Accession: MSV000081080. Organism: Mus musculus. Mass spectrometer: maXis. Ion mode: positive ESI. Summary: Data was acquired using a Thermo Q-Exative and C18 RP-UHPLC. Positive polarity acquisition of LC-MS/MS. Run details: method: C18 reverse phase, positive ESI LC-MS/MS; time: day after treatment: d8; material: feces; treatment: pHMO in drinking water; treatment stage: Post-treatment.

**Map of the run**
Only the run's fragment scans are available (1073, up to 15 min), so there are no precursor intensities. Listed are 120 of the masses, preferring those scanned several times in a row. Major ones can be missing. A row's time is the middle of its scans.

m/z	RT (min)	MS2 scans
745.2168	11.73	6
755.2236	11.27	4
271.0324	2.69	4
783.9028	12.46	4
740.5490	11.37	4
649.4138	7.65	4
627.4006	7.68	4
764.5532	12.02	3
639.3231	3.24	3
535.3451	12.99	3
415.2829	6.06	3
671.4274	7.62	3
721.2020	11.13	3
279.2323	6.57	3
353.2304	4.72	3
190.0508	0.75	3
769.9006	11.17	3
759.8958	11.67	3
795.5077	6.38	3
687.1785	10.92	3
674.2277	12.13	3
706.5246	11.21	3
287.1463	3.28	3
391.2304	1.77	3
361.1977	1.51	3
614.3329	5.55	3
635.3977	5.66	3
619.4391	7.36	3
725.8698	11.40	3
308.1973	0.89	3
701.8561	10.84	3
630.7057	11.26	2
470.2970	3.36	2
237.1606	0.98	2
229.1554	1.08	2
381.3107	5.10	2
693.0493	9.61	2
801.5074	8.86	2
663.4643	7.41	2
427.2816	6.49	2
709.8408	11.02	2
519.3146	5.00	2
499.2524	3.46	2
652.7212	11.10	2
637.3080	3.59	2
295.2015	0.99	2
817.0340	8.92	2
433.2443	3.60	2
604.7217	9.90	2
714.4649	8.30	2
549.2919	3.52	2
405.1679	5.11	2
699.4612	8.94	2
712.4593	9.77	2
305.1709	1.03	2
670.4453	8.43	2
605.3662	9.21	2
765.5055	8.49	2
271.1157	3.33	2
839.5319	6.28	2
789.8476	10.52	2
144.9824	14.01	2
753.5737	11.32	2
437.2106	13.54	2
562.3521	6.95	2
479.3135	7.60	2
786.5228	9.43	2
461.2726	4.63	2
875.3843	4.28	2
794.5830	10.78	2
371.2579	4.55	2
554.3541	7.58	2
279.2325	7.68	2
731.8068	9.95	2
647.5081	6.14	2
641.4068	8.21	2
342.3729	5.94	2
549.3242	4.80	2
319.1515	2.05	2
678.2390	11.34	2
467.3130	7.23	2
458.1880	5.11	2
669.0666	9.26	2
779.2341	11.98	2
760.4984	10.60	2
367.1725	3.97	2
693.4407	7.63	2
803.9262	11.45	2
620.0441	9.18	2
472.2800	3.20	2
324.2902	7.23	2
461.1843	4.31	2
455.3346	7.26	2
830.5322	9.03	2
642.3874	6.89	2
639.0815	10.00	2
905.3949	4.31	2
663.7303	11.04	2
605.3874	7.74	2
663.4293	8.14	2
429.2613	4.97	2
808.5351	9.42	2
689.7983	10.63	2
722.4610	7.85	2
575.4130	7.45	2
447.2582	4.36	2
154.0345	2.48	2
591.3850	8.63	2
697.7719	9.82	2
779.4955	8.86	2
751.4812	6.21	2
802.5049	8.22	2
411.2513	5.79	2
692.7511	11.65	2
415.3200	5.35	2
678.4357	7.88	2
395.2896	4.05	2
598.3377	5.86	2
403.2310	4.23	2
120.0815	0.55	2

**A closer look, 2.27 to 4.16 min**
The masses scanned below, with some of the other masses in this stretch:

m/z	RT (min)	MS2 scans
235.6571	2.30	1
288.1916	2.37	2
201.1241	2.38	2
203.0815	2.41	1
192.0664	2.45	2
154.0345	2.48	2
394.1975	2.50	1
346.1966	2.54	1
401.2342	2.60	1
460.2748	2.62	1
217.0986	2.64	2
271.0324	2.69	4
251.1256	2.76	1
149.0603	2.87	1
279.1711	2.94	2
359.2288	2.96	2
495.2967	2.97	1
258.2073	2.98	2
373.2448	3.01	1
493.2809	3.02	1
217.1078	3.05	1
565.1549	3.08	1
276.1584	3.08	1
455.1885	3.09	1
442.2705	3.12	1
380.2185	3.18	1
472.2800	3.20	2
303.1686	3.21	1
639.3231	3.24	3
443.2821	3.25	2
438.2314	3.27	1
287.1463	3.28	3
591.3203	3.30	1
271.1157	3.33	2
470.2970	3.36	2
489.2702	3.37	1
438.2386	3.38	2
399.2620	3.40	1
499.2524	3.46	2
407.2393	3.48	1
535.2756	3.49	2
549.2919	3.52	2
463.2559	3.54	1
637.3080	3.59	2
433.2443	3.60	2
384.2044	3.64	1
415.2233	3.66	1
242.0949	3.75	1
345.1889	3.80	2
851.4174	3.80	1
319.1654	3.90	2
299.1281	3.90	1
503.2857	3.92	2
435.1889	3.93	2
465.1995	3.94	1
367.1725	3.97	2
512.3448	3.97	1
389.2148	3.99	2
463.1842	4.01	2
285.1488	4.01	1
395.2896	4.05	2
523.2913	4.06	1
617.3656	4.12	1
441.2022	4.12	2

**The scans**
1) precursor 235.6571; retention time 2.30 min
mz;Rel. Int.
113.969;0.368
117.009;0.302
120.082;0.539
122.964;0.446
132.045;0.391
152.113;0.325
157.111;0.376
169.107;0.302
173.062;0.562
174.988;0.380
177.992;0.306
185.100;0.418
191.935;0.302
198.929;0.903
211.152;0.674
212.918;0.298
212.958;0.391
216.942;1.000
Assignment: Not annotated.

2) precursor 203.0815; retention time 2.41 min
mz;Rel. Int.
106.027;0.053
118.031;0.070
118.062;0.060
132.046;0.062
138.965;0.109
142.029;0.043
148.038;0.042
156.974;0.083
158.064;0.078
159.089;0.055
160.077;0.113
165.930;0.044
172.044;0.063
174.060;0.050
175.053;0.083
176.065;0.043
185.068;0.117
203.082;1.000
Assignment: C11H11N2O2+; most likely C11H10N2O2 as [M+H]+. No structure assigned.

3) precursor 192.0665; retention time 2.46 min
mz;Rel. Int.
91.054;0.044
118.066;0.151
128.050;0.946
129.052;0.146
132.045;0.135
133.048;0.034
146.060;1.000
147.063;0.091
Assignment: (2-oxo-2,3-dihydro-1H-indol-3-yl)acetic acid, C10H9NO3, [M+H]+, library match (level 2). SMILES O=C(O)CC1C(O)=Nc2ccccc21 The spectrum does not separate it from 2-oxo-1,2,3,4-tetrahydroquinoline-4-carboxylic acid (O=C1CC(C(=O)O)c2ccccc2N1). Class: Indoles and derivatives.
Assigned peaks: 146.060 C9H8NO+; 132.045 C8H6NO+; 128.050 C9H6N+; 118.066 C8H8N+; 91.054 C7H7+

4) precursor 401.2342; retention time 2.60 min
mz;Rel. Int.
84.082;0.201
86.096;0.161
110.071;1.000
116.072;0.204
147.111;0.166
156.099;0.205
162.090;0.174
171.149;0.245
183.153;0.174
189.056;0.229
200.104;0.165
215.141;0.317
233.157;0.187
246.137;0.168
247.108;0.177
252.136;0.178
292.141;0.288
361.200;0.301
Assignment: Small ions: 116.072 C5H10NO2+, 86.096 C5H12N+.

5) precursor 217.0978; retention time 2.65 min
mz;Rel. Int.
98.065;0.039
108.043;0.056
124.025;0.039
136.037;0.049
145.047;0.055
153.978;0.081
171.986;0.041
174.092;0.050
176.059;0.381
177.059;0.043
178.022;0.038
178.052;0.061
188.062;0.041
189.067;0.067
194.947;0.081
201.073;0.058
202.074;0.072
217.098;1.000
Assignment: C12H13N2O2+; most likely C12H12N2O2 as [M+H]+. No structure assigned.

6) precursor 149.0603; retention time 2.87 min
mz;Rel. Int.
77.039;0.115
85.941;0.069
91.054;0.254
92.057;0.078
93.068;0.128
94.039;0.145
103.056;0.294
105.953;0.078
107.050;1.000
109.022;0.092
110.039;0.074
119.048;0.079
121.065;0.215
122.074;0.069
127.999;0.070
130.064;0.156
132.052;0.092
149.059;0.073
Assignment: C9H9O2+; most likely C9H8O2 as [M+H]+. No structure assigned.
Assigned peaks: 149.059 C9H9O2+ (precursor); 121.065 C8H9O+; 119.048 C8H7O+; 107.050 C7H7O+; 91.054 C7H7+; 77.039 C6H5+

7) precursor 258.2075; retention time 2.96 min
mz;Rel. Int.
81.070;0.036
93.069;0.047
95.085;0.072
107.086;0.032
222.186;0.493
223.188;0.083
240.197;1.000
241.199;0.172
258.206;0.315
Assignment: C14H28NO3+; most likely C14H27NO3 as [M+H]+. No structure assigned.
Ranked candidates for C14H27NO3 [M+H]+: CC1NC(CCCCCCCC(=O)O)CCC1O, p=0.12; other, p=0.88
Assigned peaks: 258.206 C14H28NO3+ (precursor); 240.197 C14H26NO2+; 222.186 C14H24NO+; 95.085 C7H11+; 93.069 C7H9+

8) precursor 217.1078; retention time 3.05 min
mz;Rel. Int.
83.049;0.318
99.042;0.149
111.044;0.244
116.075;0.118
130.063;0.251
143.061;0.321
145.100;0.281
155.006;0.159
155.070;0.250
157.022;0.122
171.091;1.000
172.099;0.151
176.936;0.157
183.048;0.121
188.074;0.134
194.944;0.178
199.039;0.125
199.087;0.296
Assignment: Best ion formula, uncertain: C9H14N4NaO+. This scan alone may not settle the call. Much of the strong signal is not assigned to this ion.

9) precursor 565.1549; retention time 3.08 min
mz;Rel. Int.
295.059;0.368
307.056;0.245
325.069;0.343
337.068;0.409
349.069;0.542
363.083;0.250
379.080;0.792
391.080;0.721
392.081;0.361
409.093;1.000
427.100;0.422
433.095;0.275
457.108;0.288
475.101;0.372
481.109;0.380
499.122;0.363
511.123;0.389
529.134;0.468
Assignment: Mass differences fit 2 H2O to 529.134, 3 H2O to 511.123.

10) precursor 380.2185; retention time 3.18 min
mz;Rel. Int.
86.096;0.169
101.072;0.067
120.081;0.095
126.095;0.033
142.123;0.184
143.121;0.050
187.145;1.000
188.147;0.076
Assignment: C19H30N3O5+; most likely C19H29N3O5 as [M+H]+. No structure assigned. Likely class: Polypeptides.
Ranked candidates for C19H29N3O5 [M+H]+: Thr-Ile-Phe, CCC(C)C(NC(=O)C(N)C(C)O)C(=O)NC(Cc1ccccc1)C(=O)O, p=0.44; Thr-Leu-Phe, CC(C)CC(NC(=O)C(N)C(C)O)C(=O)NC(Cc1ccccc1)C(=O)O, p=0.07; other, p=0.49
Assigned peaks: 187.145 C9H19N2O2+; 142.123 C8H16NO+; 120.081 C8H10N+; 101.072 C4H9N2O+; 86.096 C5H12N+

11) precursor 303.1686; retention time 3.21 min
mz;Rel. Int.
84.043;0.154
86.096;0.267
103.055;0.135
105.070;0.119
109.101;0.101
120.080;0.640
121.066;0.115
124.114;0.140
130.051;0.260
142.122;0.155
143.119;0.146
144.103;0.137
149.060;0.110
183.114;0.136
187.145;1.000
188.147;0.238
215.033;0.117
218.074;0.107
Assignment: Candidate ion formulas, none certain: C10H28N2O6P+ 0.12. Small ions: 144.103 C7H14NO2+, 143.119 C7H15N2O+, 120.080 C8H10N+, 105.070 C8H9+, 103.055 C8H7+, 86.096 C5H12N+.

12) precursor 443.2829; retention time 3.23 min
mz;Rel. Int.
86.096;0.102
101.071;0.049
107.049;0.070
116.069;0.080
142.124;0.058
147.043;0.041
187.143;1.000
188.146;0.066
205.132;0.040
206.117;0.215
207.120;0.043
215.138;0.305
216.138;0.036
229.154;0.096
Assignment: C21H39N4O6+; most likely C21H38N4O6 as [M+H]+. No structure assigned.
Ranked candidates for C21H38N4O6 [M+H]+: CCC(C)C(NC(=O)C(N)C(C)O)C(=O)NC(CC(C)C)C(=O)N1CCCC1C(=O)O (in silico), p=0.05; CCC(C)C(NC(=O)C(CC(C)C)NC(=O)C(N)C(C)O)C(=O)N1CCCC1C(=O)O (in silico), p=0.04; CC(C)CC(NC(=O)C(N)C(C)O)C(=O)NC(CC(C)C)C(=O)N1CCCC1C(=O)O (in silico), p=0.04; other, p=0.87
Assigned peaks: 229.154 C11H21N2O3+; 215.138 C10H19N2O3+; 206.117 C12H16NO2+; 205.132 C12H17N2O+; 187.143 C9H19N2O2+; 147.043 C9H7O2+; 107.049 C7H7O+; 101.071 C4H9N2O+; 86.096 C5H12N+

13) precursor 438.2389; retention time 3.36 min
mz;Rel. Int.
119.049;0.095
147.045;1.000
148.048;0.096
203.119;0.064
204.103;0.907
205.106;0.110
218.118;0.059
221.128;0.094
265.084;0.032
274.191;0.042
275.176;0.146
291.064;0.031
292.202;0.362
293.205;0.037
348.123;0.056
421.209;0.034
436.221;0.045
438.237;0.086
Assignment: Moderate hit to Dicoumaroyl Spermidine, O=C(C=Cc1ccc(O)cc1)NCCCCNCCCNC(=O)C=Cc1ccc(O)cc1; C25H31N3O4 as [M+H]+. The formula is firmer than the structure. Belongs to Benzenoids > Benzene and substituted derivatives.
Assigned peaks: 438.237 C25H32N3O4+ (precursor); 421.209 C25H29N2O4+; 292.202 C16H26N3O2+; 275.176 C16H23N2O2+; 274.191 C16H24N3O+; 221.128 C12H17N2O2+; 204.103 C12H14NO2+; 203.119 C12H15N2O+; 147.045 C9H7O2+; 119.049 C8H7O+

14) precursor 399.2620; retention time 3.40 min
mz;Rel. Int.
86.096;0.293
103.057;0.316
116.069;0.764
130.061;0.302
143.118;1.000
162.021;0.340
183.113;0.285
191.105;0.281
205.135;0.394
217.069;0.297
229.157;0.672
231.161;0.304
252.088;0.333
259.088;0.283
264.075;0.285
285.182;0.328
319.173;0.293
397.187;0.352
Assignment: Small ions: 86.096 C5H12N+.

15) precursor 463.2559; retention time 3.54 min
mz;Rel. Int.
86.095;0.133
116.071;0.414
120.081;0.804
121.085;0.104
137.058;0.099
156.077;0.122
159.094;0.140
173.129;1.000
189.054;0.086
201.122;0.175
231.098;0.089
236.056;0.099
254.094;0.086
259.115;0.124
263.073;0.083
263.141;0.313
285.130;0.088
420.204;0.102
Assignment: Best ion formula, uncertain: C23H35N4O6+.
Assigned peaks: 263.141 C14H19N2O3+; 236.056 C11H10NO5+; 231.098 C9H15N2O5+; 201.122 C9H17N2O3+; 189.054 C11H9O3+; 173.129 C8H17N2O2+; 156.077 C6H10N3O2+; 120.081 C8H10N+; 116.071 C5H10NO2+; 86.095 C5H12N+

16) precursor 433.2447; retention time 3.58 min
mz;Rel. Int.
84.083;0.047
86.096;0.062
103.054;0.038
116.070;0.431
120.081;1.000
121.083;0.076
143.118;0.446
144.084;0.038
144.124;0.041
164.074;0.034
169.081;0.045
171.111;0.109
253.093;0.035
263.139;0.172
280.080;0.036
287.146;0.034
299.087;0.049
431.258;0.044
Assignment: C22H33N4O5+; most likely C22H32N4O5 as [M+H]+. No structure assigned.
Assigned peaks: 263.139 C14H19N2O3+; 171.111 C8H15N2O2+; 169.081 C4H13N2O5+; 143.118 C7H15N2O+; 120.081 C8H10N+; 116.070 C5H10NO2+; 86.096 C5H12N+

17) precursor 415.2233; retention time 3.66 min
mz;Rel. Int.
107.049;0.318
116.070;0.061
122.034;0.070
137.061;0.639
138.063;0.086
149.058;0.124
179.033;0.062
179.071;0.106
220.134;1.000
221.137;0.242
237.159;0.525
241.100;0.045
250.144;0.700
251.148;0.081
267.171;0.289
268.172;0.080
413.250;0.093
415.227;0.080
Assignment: C23H31N2O5+; most likely C23H30N2O5 as [M+H]+. No structure assigned. Likely class: Phenols.
Ranked candidates for C23H30N2O5 [M+H]+: COc1cc(CCC(=O)NCCCCNC(=O)CCc2ccc(O)cc2)ccc1O (in silico), p=0.20; other, p=0.80
Assigned peaks: 415.227 C23H31N2O5+ (precursor); 267.171 C14H23N2O3+; 250.144 C14H20NO3+; 237.159 C13H21N2O2+; 220.134 C13H18NO2+; 179.071 C10H11O3+; 179.033 C9H7O4+; 149.058 C9H9O2+; 137.061 C8H9O2+; 116.070 C5H10NO2+; 107.049 C7H7O+

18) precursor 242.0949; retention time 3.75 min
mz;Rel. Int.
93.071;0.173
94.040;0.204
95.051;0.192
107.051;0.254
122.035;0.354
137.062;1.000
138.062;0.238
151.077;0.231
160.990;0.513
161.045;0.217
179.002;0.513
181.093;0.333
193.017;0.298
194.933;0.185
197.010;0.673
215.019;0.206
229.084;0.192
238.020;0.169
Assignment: Small ions: 93.071 C7H9+.

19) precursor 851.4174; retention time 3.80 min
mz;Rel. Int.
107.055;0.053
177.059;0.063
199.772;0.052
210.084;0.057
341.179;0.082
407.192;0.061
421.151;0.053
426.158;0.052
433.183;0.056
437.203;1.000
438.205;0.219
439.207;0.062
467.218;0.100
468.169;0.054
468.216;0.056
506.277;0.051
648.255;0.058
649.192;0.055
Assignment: Best ion formula, uncertain: C46H60N4NaO10+. Another ion of the same compound would help confirm this.
Assigned peaks: 210.084 C7H13N3NaO3+

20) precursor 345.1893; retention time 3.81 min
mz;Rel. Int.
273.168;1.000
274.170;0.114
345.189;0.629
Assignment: C15H30NaO7+; most likely C15H30O7 as [M+Na]+. No structure assigned.
Ranked candidates for C15H30O7 [M+Na]+: CC(O)COC(C)COC(C)COC(C)COCCC(=O)O, p=0.22; CC(O)COC(C)COC(C)COC(C)COC(C)C(=O)O (in silico), p=0.12; CCCCOCCOCCOCCOCCOCCC(=O)O, p=0.07; other, p=0.59

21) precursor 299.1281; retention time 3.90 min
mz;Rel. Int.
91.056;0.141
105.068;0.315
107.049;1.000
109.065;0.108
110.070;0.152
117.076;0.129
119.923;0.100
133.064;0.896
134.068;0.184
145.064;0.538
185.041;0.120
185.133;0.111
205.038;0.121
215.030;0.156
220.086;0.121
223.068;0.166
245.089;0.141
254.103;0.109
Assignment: Composition C18H19O4+; not identified further.
Ranked candidates for C18H18O4 [M+H]+: Enterolactone, O=C1OCC(Cc2cccc(O)c2)C1Cc1cccc(O)c1, p=0.28; 3,4-bis[(4-hydroxyphenyl)methyl]oxolan-2-one, O=C1OCC(Cc2ccc(O)cc2)C1Cc1ccc(O)cc1, p=0.04; other, p=0.68
Assigned peaks: 185.133 C14H17+; 145.064 C10H9O+; 133.064 C9H9O+; 109.065 C7H9O+; 107.049 C7H7O+

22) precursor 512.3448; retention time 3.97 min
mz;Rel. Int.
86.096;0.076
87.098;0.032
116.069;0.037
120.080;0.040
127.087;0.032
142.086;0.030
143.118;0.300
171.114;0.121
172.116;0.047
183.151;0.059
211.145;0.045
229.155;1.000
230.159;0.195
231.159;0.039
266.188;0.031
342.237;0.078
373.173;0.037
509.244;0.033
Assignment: C25H46N5O6+; most likely C25H45N5O6 as [M+H]+. No structure assigned.
Assigned peaks: 229.155 C11H21N2O3+; 211.145 C11H19N2O2+; 183.151 C10H19N2O+; 143.118 C7H15N2O+; 120.080 C8H10N+; 86.096 C5H12N+

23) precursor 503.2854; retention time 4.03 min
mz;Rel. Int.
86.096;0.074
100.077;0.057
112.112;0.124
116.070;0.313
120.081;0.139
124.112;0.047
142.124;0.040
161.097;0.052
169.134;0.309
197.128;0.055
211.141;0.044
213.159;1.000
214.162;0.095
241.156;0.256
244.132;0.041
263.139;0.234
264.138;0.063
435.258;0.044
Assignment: C26H39N4O6+; most likely C26H38N4O6 as [M+H]+. No structure assigned.
Assigned peaks: 435.258 C22H35N4O5+; 264.138 C18H18NO+; 263.139 C14H19N2O3+; 241.156 C12H21N2O3+; 213.159 C11H21N2O2+; 211.141 C6H19N4O4+; 197.128 C10H17N2O2+; 169.134 C9H17N2O+; 161.097 C11H13O+; 142.124 C8H16NO+; 124.112 C8H14N+; 120.081 C8H10N+; 116.070 C5H10NO2+; 112.112 C7H14N+; 100.077 C5H10NO+; 86.096 C5H12N+

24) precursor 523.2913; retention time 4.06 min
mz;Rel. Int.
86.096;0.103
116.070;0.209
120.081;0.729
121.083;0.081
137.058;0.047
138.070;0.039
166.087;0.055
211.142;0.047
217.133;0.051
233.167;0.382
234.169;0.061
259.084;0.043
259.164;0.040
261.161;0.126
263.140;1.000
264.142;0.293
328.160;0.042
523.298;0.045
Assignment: C29H39N4O5+; most likely C29H38N4O5 as [M+H]+. No structure assigned.
Ranked candidates for C29H38N4O5 [M+H]+: CCC(C)C(NC(=O)C(N)Cc1ccccc1)C(=O)N1CCCC1C(=O)NC(Cc1ccccc1)C(=O)O (in silico), p=0.10; CC(C)CC(NC(=O)C(N)Cc1ccccc1)C(=O)N1CCCC1C(=O)NC(Cc1ccccc1)C(=O)O (in silico), p=0.09; other, p=0.81
Assigned peaks: 263.140 C14H19N2O3+; 261.161 C15H21N2O2+; 233.167 C14H21N2O+; 217.133 C13H17N2O+; 166.087 C9H12NO2+; 120.081 C8H10N+; 116.070 C5H10NO2+; 86.096 C5H12N+

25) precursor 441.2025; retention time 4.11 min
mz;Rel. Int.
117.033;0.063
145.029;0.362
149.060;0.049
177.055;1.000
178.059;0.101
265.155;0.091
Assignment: C24H28N2O6, [M+H]+: Diferuloyl putrescine or an isomer (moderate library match). C(=Cc1ccc(O)c(OC)c1)C(=O)NCCCCNC(=O)C=Cc1ccc(O)c(OC)c1. Class: Benzenoids > Phenols.
Assigned peaks: 265.155 C14H21N2O3+; 177.055 C10H9O3+; 149.060 C9H9O2+; 145.029 C9H5O2+; 117.033 C8H5O+

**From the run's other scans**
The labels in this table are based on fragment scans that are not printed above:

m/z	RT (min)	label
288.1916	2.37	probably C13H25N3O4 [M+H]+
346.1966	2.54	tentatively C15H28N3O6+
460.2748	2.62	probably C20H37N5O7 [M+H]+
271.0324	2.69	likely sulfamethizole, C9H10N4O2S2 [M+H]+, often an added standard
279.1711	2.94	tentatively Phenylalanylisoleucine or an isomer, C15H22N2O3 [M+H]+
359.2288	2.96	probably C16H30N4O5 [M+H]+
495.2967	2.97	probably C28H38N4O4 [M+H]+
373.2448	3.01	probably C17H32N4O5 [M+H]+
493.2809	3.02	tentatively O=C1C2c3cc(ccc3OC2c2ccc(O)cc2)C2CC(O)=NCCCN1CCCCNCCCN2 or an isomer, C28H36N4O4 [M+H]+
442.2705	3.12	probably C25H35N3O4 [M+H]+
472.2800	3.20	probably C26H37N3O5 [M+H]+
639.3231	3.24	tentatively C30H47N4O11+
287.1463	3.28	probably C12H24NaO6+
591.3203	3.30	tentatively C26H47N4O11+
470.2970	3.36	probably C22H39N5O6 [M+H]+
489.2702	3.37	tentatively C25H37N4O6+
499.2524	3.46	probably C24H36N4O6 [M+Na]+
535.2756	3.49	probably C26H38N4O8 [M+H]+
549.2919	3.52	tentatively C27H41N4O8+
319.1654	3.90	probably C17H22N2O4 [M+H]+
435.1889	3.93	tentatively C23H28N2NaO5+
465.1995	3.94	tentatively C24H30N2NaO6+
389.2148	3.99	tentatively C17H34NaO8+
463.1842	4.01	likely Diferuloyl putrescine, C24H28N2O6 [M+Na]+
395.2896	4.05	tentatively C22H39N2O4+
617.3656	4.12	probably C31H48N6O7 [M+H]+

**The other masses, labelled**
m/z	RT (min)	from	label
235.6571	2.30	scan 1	unknown
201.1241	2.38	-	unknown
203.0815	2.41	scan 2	probably C11H10N2O2 [M+H]+
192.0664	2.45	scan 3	putatively (2-oxo-2,3-dihydro-1H-indol-3-yl)acetic acid or an isomer, C10H9NO3 [M+H]+
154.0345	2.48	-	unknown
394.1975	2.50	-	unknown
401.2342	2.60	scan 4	unknown
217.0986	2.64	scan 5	probably C12H12N2O2 [M+H]+
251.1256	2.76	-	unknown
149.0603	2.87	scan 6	probably C9H8O2 [M+H]+
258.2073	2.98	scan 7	probably C14H27NO3 [M+H]+
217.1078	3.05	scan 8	tentatively C9H14N4NaO+ (the spectrum may be mixed)
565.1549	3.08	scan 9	unknown
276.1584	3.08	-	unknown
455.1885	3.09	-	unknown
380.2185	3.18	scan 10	probably C19H29N3O5 [M+H]+
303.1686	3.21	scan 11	unknown
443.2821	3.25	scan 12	probably C21H38N4O6 [M+H]+
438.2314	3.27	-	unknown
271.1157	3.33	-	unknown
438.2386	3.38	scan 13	tentatively Dicoumaroyl Spermidine or an isomer, C25H31N3O4 [M+H]+
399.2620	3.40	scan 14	unknown
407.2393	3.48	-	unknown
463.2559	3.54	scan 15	tentatively C23H35N4O6+
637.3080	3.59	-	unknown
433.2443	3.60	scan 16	probably C22H32N4O5 [M+H]+
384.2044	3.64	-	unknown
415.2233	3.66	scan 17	probably C23H30N2O5 [M+H]+
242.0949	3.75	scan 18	unknown
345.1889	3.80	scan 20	probably C15H30O7 [M+Na]+
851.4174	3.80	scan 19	tentatively C46H60N4NaO10+
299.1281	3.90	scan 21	C18H19O4+
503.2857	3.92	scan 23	probably C26H38N4O6 [M+H]+
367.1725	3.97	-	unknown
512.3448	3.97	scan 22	probably C25H45N5O6 [M+H]+
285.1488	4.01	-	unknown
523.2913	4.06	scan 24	probably C29H38N4O5 [M+H]+
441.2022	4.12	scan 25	tentatively Diferuloyl putrescine or an isomer, C24H28N2O6 [M+H]+